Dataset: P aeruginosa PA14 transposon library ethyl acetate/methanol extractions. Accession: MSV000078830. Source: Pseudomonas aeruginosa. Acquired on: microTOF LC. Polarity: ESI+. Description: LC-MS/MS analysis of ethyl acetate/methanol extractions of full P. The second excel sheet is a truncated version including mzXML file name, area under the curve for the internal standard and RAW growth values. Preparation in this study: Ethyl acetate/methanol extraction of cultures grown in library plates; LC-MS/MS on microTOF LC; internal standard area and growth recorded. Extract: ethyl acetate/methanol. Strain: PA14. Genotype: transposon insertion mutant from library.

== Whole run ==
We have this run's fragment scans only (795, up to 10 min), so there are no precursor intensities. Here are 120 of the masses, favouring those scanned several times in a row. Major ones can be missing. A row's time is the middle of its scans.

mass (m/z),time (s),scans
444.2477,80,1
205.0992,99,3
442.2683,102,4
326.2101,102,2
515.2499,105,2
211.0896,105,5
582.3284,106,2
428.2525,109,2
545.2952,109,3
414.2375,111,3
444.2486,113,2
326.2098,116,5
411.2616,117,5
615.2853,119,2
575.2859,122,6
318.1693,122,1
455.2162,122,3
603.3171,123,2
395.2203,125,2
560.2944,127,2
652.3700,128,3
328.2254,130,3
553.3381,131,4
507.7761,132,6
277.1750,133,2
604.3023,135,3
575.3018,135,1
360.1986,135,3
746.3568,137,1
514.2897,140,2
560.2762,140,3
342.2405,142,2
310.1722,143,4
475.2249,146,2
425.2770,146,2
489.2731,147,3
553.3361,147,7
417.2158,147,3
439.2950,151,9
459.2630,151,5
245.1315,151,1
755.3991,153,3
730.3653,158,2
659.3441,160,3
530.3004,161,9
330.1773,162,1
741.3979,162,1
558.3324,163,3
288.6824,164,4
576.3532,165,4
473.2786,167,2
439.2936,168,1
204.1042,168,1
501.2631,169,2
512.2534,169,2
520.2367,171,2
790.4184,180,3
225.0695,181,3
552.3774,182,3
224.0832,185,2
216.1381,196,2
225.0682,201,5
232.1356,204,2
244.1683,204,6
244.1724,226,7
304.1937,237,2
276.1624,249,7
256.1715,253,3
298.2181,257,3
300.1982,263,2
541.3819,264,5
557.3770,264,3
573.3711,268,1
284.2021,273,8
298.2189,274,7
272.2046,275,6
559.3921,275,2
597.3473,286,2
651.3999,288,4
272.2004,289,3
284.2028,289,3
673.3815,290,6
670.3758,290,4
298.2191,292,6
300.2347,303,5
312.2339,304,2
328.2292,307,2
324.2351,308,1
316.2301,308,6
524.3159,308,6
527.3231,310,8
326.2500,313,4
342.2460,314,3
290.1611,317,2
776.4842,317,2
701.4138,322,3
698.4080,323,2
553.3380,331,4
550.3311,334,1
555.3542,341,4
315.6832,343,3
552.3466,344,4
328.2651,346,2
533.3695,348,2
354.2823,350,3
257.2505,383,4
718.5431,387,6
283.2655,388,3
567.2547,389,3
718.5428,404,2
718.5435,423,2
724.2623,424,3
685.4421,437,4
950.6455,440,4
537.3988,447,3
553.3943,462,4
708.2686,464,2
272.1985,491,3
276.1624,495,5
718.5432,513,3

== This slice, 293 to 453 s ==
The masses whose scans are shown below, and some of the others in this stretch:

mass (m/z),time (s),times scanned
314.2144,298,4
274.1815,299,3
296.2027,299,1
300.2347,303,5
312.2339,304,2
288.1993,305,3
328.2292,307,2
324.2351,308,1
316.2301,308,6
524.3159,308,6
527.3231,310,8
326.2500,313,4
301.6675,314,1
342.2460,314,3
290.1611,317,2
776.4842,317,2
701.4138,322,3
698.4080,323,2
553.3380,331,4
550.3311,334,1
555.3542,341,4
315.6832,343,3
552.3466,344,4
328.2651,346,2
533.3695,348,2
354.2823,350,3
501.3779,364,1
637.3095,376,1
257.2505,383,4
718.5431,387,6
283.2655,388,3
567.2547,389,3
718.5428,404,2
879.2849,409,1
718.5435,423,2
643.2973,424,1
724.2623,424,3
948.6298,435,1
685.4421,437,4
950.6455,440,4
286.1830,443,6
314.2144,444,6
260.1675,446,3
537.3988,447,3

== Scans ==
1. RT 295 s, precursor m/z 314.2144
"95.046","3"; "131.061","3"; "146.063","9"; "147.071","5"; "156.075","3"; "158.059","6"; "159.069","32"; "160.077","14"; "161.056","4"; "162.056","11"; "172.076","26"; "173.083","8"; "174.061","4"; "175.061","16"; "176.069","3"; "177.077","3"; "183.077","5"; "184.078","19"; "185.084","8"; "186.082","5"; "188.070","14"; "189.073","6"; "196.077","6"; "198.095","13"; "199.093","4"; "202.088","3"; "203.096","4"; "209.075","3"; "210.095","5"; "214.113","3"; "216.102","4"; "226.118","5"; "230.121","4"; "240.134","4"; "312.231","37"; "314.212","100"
Ion formula probably C20H28NO2+. This scan alone may not settle the call. (p = 0.68).
Ranked candidates for C20H27NO2 [M+H]+:
- 1-hydroxy-2-[(Z)-undec-4-enyl]quinolin-4-one, CCCCCCC=CCCCc1cc(=O)c2ccccc2n1O: 12%
- 2-((Z)-undec-4'-enyl)-4-hydroxyquinoline N-oxide, CCCCCCC=CCCCc1cc(O)c2ccccc2[n+]1[O-]: 5%
- not listed: 83%
Peak assignments:
- 158.059: C10H8NO+
- 160.077: C10H10NO+
- 162.056: C9H8NO2+
- 172.076: C11H10NO+
- 176.069: C10H10NO2+
- 188.070: C11H10NO2+
- 202.088: C12H12NO2+
- 216.102: C13H14NO2+ (C7H14 lost)
- 314.212: precursor

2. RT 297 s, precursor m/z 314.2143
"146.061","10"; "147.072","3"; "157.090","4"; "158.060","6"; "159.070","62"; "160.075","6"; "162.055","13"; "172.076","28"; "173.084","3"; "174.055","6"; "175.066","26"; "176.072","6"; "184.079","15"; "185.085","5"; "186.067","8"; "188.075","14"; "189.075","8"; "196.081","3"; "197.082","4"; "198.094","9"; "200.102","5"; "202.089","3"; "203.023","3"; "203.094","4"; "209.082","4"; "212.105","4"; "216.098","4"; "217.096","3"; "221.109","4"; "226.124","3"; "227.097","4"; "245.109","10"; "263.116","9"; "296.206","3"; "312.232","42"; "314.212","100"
Ion formula probably C20H28NO2+. Much of the strong signal is not assigned to this ion.

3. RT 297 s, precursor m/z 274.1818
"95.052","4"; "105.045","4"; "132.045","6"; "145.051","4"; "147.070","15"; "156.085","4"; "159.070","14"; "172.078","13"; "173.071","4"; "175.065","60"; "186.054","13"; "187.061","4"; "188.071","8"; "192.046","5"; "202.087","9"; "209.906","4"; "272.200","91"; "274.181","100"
C17H24NO2+; most likely C17H23NO2 as [M+H]+. No structure assigned. Much of the strong signal is not assigned to this ion.

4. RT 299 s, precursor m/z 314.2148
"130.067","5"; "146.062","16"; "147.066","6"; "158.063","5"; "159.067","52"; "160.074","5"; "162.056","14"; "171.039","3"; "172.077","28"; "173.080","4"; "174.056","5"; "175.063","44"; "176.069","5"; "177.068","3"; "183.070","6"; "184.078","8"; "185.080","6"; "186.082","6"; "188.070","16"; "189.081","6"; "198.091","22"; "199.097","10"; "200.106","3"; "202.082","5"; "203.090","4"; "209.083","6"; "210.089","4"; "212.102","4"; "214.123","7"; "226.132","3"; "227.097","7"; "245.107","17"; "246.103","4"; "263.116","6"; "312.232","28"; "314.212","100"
Ion formula probably C20H28NO2+. (p = 0.74).
Ranked candidates for C20H27NO2 [M+H]+:
- 1-hydroxy-2-[(Z)-undec-4-enyl]quinolin-4-one, CCCCCCC=CCCCc1cc(=O)c2ccccc2n1O: 7%
- 1-methoxy-3-methyl-2-[(E)-non-2-enyl]quinolin-4-one, CCCCCCC=CCc1c(C)c(=O)c2ccccc2n1OC: 5%
- not listed: 88%
Peak assignments:
- 162.056: C9H8NO2+
- 172.077: C11H10NO+
- 174.056: C10H8NO2+
- 188.070: C11H10NO2+
- 198.091: C13H12NO+
- 200.106: C13H14NO+
- 214.123: C14H16NO+
- 314.212: precursor

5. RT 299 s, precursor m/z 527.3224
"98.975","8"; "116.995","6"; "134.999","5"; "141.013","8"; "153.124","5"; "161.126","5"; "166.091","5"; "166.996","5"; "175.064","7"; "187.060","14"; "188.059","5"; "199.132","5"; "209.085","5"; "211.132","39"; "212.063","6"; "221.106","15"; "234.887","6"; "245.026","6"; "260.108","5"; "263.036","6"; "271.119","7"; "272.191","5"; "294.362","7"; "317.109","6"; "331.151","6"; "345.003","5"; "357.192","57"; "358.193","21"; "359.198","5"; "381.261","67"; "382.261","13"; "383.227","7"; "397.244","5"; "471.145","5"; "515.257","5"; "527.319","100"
[M+Na]+ of C26H48O9; a weak lead is Rha-C10-C10, CCCCCCCC(CC(=O)O)OC(=O)CC(CCCCCCC)OC1OC(C)C(O)C(O)C1O or something close to it. (p = 0.52).
Peak assignments:
- 153.124: C8H18NaO+
- 187.060: C8H11O5+
- 271.119: C13H19O6+
- 381.261: C20H38NaO5+
- 383.227: C17H35O9+
- 397.244: C18H37O9+
- 527.319: precursor

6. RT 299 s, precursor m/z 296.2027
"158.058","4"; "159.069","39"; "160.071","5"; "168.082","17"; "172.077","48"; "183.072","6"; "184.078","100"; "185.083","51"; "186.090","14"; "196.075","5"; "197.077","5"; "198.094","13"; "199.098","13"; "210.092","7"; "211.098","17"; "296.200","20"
Ion formula probably C20H26NO+. (p = 0.80).
Peak assignments:
- 168.082: C12H10N+
- 172.077: C11H10NO+
- 184.078: C12H10NO+
- 186.090: C12H12NO+
- 196.075: C13H10NO+
- 210.092: C14H12NO+ (C6H14 lost)
- 296.200: precursor

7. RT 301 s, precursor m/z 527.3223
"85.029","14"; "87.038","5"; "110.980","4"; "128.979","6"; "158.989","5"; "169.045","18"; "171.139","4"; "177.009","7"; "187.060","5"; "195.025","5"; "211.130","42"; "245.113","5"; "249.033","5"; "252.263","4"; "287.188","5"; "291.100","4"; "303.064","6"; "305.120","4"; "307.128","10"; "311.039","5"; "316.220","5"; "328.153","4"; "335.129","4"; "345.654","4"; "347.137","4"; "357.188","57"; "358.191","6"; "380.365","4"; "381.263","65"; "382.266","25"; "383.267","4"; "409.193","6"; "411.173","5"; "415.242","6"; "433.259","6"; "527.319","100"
[M+Na]+ of C26H48O9; a weak lead is Rha-C10-C10, CCCCCCCC(CC(=O)O)OC(=O)CC(CCCCCCC)OC1OC(C)C(O)C(O)C1O or something close to it. (p = 0.58).
Peak assignments:
- 85.029: C4H5O2+
- 128.979: C2H2NaO5+
- 158.989: C3H4NaO6+
- 169.045: C6H10NaO4+
- 171.139: C10H19O2+
- 211.130: C10H20NaO3+
- 287.188: C15H27O5+
- 335.129: C12H24NaO9+
- 527.319: precursor

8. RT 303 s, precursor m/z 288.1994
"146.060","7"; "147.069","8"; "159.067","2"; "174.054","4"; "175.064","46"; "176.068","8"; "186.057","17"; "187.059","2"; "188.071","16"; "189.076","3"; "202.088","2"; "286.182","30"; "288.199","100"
Probably not a sample metabolite as such: calcium adduct ion, CaC17H30N+. (p = 0.56)

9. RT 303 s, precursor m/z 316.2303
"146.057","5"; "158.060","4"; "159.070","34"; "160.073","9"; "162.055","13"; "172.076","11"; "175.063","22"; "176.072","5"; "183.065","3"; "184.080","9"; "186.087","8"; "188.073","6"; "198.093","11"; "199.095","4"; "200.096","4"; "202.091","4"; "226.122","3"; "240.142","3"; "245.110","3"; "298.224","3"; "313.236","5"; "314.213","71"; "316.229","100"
C20H30NO2+; most likely C20H29NO2 as [M+H]+. No structure assigned.

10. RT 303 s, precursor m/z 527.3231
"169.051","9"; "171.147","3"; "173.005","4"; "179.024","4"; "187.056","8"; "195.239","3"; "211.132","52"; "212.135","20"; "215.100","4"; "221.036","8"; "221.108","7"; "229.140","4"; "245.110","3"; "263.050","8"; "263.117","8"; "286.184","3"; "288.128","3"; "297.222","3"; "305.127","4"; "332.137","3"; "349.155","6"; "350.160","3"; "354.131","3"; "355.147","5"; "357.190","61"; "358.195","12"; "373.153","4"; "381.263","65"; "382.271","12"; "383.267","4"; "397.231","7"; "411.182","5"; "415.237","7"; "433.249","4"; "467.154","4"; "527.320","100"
[M+Na]+ of C26H48O9; probably Rha-C10-C10, CCCCCCCC(CC(=O)O)OC(=O)CC(CCCCCCC)OC1OC(C)C(O)C(O)C1O or a near isomer. (p = 0.77). Likely class: Fatty Acyls.
Peak assignments:
- 169.051: C8H9O4+
- 173.005: C4H6NaO6+
- 229.140: C10H22NaO4+
- 415.237: C21H35O8+
- 527.320: precursor

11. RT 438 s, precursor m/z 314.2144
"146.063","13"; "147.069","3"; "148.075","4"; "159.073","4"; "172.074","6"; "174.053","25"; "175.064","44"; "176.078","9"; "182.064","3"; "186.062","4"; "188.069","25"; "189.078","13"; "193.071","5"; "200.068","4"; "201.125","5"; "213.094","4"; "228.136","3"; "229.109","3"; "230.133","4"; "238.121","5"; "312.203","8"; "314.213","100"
Reads as metal adduct ion. (p = 0.77)

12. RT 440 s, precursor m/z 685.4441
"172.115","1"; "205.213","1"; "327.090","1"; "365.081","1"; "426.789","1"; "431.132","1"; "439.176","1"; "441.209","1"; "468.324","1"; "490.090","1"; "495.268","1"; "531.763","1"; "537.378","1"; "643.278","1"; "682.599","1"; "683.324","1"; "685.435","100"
Ion formula probably C42H63NaO4P+. Another ion of the same compound would help confirm this.

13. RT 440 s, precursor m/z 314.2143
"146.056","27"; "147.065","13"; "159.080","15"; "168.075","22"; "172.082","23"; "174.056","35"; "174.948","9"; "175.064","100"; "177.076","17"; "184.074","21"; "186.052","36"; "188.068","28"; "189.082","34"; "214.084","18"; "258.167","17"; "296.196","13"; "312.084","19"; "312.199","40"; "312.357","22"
Reads as metal adduct ion. (p = 0.77)

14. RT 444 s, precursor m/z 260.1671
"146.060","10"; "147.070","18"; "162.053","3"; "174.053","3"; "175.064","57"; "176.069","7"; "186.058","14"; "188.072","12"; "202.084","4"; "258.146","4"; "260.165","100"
C16H22NO2+; most likely C16H21NO2 as [M+H]+. No structure assigned. (p = 0.77).
Ranked candidates for C16H21NO2 [M+H]+:
- 2-heptyl-3-hydroxy-4(1H)-Quinolone, CCCCCCCc1nc2ccccc2c(O)c1O: 38%
- not listed: 62%
Peak assignments:
- 146.060: C9H8NO+
- 174.053: C10H8NO2+ (C6H14 lost)
- 188.072: C11H10NO2+ (C5H12 lost)
- 202.084: C12H12NO2+ (C4H10 lost)
- 260.165: precursor

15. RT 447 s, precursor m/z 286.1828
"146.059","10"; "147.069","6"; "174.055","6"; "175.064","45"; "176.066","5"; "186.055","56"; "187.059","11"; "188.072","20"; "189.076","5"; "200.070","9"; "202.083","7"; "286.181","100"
Probably not a sample metabolite as such: calcium adduct ion, CaC15H29NNa+. (p = 0.79)

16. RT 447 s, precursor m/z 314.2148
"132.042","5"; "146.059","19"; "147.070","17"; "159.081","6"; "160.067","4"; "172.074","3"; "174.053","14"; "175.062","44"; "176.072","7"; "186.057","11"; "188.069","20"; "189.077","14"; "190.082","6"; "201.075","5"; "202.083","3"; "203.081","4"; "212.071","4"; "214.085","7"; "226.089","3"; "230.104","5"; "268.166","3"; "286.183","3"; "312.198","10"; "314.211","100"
Reads as metal adduct ion. (p = 0.77)

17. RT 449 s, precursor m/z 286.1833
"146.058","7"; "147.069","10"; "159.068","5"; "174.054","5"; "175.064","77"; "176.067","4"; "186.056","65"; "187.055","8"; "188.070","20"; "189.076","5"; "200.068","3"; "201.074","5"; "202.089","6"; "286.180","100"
Probably not a sample metabolite as such: calcium adduct ion, CaC15H29NNa+. (p = 0.79)

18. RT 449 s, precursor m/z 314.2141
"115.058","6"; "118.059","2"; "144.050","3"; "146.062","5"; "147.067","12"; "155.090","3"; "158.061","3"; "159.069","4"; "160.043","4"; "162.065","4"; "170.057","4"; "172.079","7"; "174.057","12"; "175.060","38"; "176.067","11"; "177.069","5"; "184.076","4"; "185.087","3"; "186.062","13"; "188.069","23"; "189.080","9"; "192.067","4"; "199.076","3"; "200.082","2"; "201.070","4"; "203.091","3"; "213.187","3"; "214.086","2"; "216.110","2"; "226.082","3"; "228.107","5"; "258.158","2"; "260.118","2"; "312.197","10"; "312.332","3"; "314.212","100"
Ion formula probably C20H28NO2+.

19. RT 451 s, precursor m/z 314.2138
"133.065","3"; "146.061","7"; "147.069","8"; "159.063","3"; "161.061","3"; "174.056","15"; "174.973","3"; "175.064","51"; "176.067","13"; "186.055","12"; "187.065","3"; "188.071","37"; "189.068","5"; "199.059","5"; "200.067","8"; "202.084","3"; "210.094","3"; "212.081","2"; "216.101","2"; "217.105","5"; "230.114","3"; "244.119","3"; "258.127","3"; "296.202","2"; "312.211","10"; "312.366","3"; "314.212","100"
C20H28NO2+; most likely C20H27NO2 as [M+H]+. No structure assigned. (p = 0.85). Likely class: Quinolines and derivatives.
Ranked candidates for C20H27NO2 [M+H]+:
- CCCCCCCCC=CCc1[nH]c2ccccc2c(=O)c1O (in silico): 15%
- 1-hydroxy-2-[(Z)-undec-4-enyl]quinolin-4-one, CCCCCCC=CCCCc1cc(=O)c2ccccc2n1O: 4%
- not listed: 81%
Peak assignments:
- 133.065: C9H9O+
- 146.061: C9H8NO+
- 161.061: C10H9O2+
- 174.056: C10H8NO2+
- 186.055: C11H8NO2+
- 188.071: C11H10NO2+
- 202.084: C12H12NO2+
- 216.101: C13H14NO2+ (C7H14 lost)
- 296.202: C20H26NO+ (H2O lost)
- 314.212: precursor

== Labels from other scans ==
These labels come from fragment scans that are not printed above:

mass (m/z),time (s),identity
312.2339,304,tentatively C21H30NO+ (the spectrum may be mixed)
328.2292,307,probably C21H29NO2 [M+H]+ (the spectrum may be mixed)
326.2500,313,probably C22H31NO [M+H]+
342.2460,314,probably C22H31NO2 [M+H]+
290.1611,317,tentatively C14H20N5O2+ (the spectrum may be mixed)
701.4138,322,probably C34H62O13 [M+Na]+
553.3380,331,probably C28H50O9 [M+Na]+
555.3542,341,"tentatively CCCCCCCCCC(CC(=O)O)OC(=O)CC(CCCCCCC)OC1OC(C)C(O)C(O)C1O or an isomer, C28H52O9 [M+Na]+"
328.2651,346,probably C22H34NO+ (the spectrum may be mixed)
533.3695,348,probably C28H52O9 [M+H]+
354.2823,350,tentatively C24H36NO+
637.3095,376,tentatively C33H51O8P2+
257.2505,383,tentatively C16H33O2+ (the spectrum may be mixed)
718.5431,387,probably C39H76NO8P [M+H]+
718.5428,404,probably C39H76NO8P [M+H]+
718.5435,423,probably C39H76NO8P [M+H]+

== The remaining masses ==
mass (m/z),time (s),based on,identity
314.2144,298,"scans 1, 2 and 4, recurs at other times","tentatively C20H28NO2+ (perhaps background, or a peak's tail)"
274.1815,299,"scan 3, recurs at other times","probably C17H23NO2 [M+H]+ (the spectrum may be mixed) (perhaps background, or a peak's tail)"
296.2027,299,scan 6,tentatively C20H26NO+
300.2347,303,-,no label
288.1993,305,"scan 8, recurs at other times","probably a calcium adduct ion (perhaps background, or a peak's tail)"
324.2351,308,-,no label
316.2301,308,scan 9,probably C20H29NO2 [M+H]+
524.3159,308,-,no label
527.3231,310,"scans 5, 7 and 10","likely Rha-C10-C10 or an isomer, C26H48O9 [M+Na]+"
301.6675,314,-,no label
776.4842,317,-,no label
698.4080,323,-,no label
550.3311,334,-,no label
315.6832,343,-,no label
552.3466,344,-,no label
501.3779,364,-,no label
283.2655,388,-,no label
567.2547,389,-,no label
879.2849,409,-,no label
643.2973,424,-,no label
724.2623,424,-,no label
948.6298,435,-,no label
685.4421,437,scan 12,tentatively C42H63NaO4P+
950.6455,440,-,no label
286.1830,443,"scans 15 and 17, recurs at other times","probably a calcium adduct ion (perhaps background, or a peak's tail)"
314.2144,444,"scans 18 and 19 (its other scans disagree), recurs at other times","probably C20H27NO2 [M+H]+ (perhaps background, or a peak's tail)"
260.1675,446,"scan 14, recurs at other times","probably C16H21NO2 [M+H]+ (perhaps background, or a peak's tail)"
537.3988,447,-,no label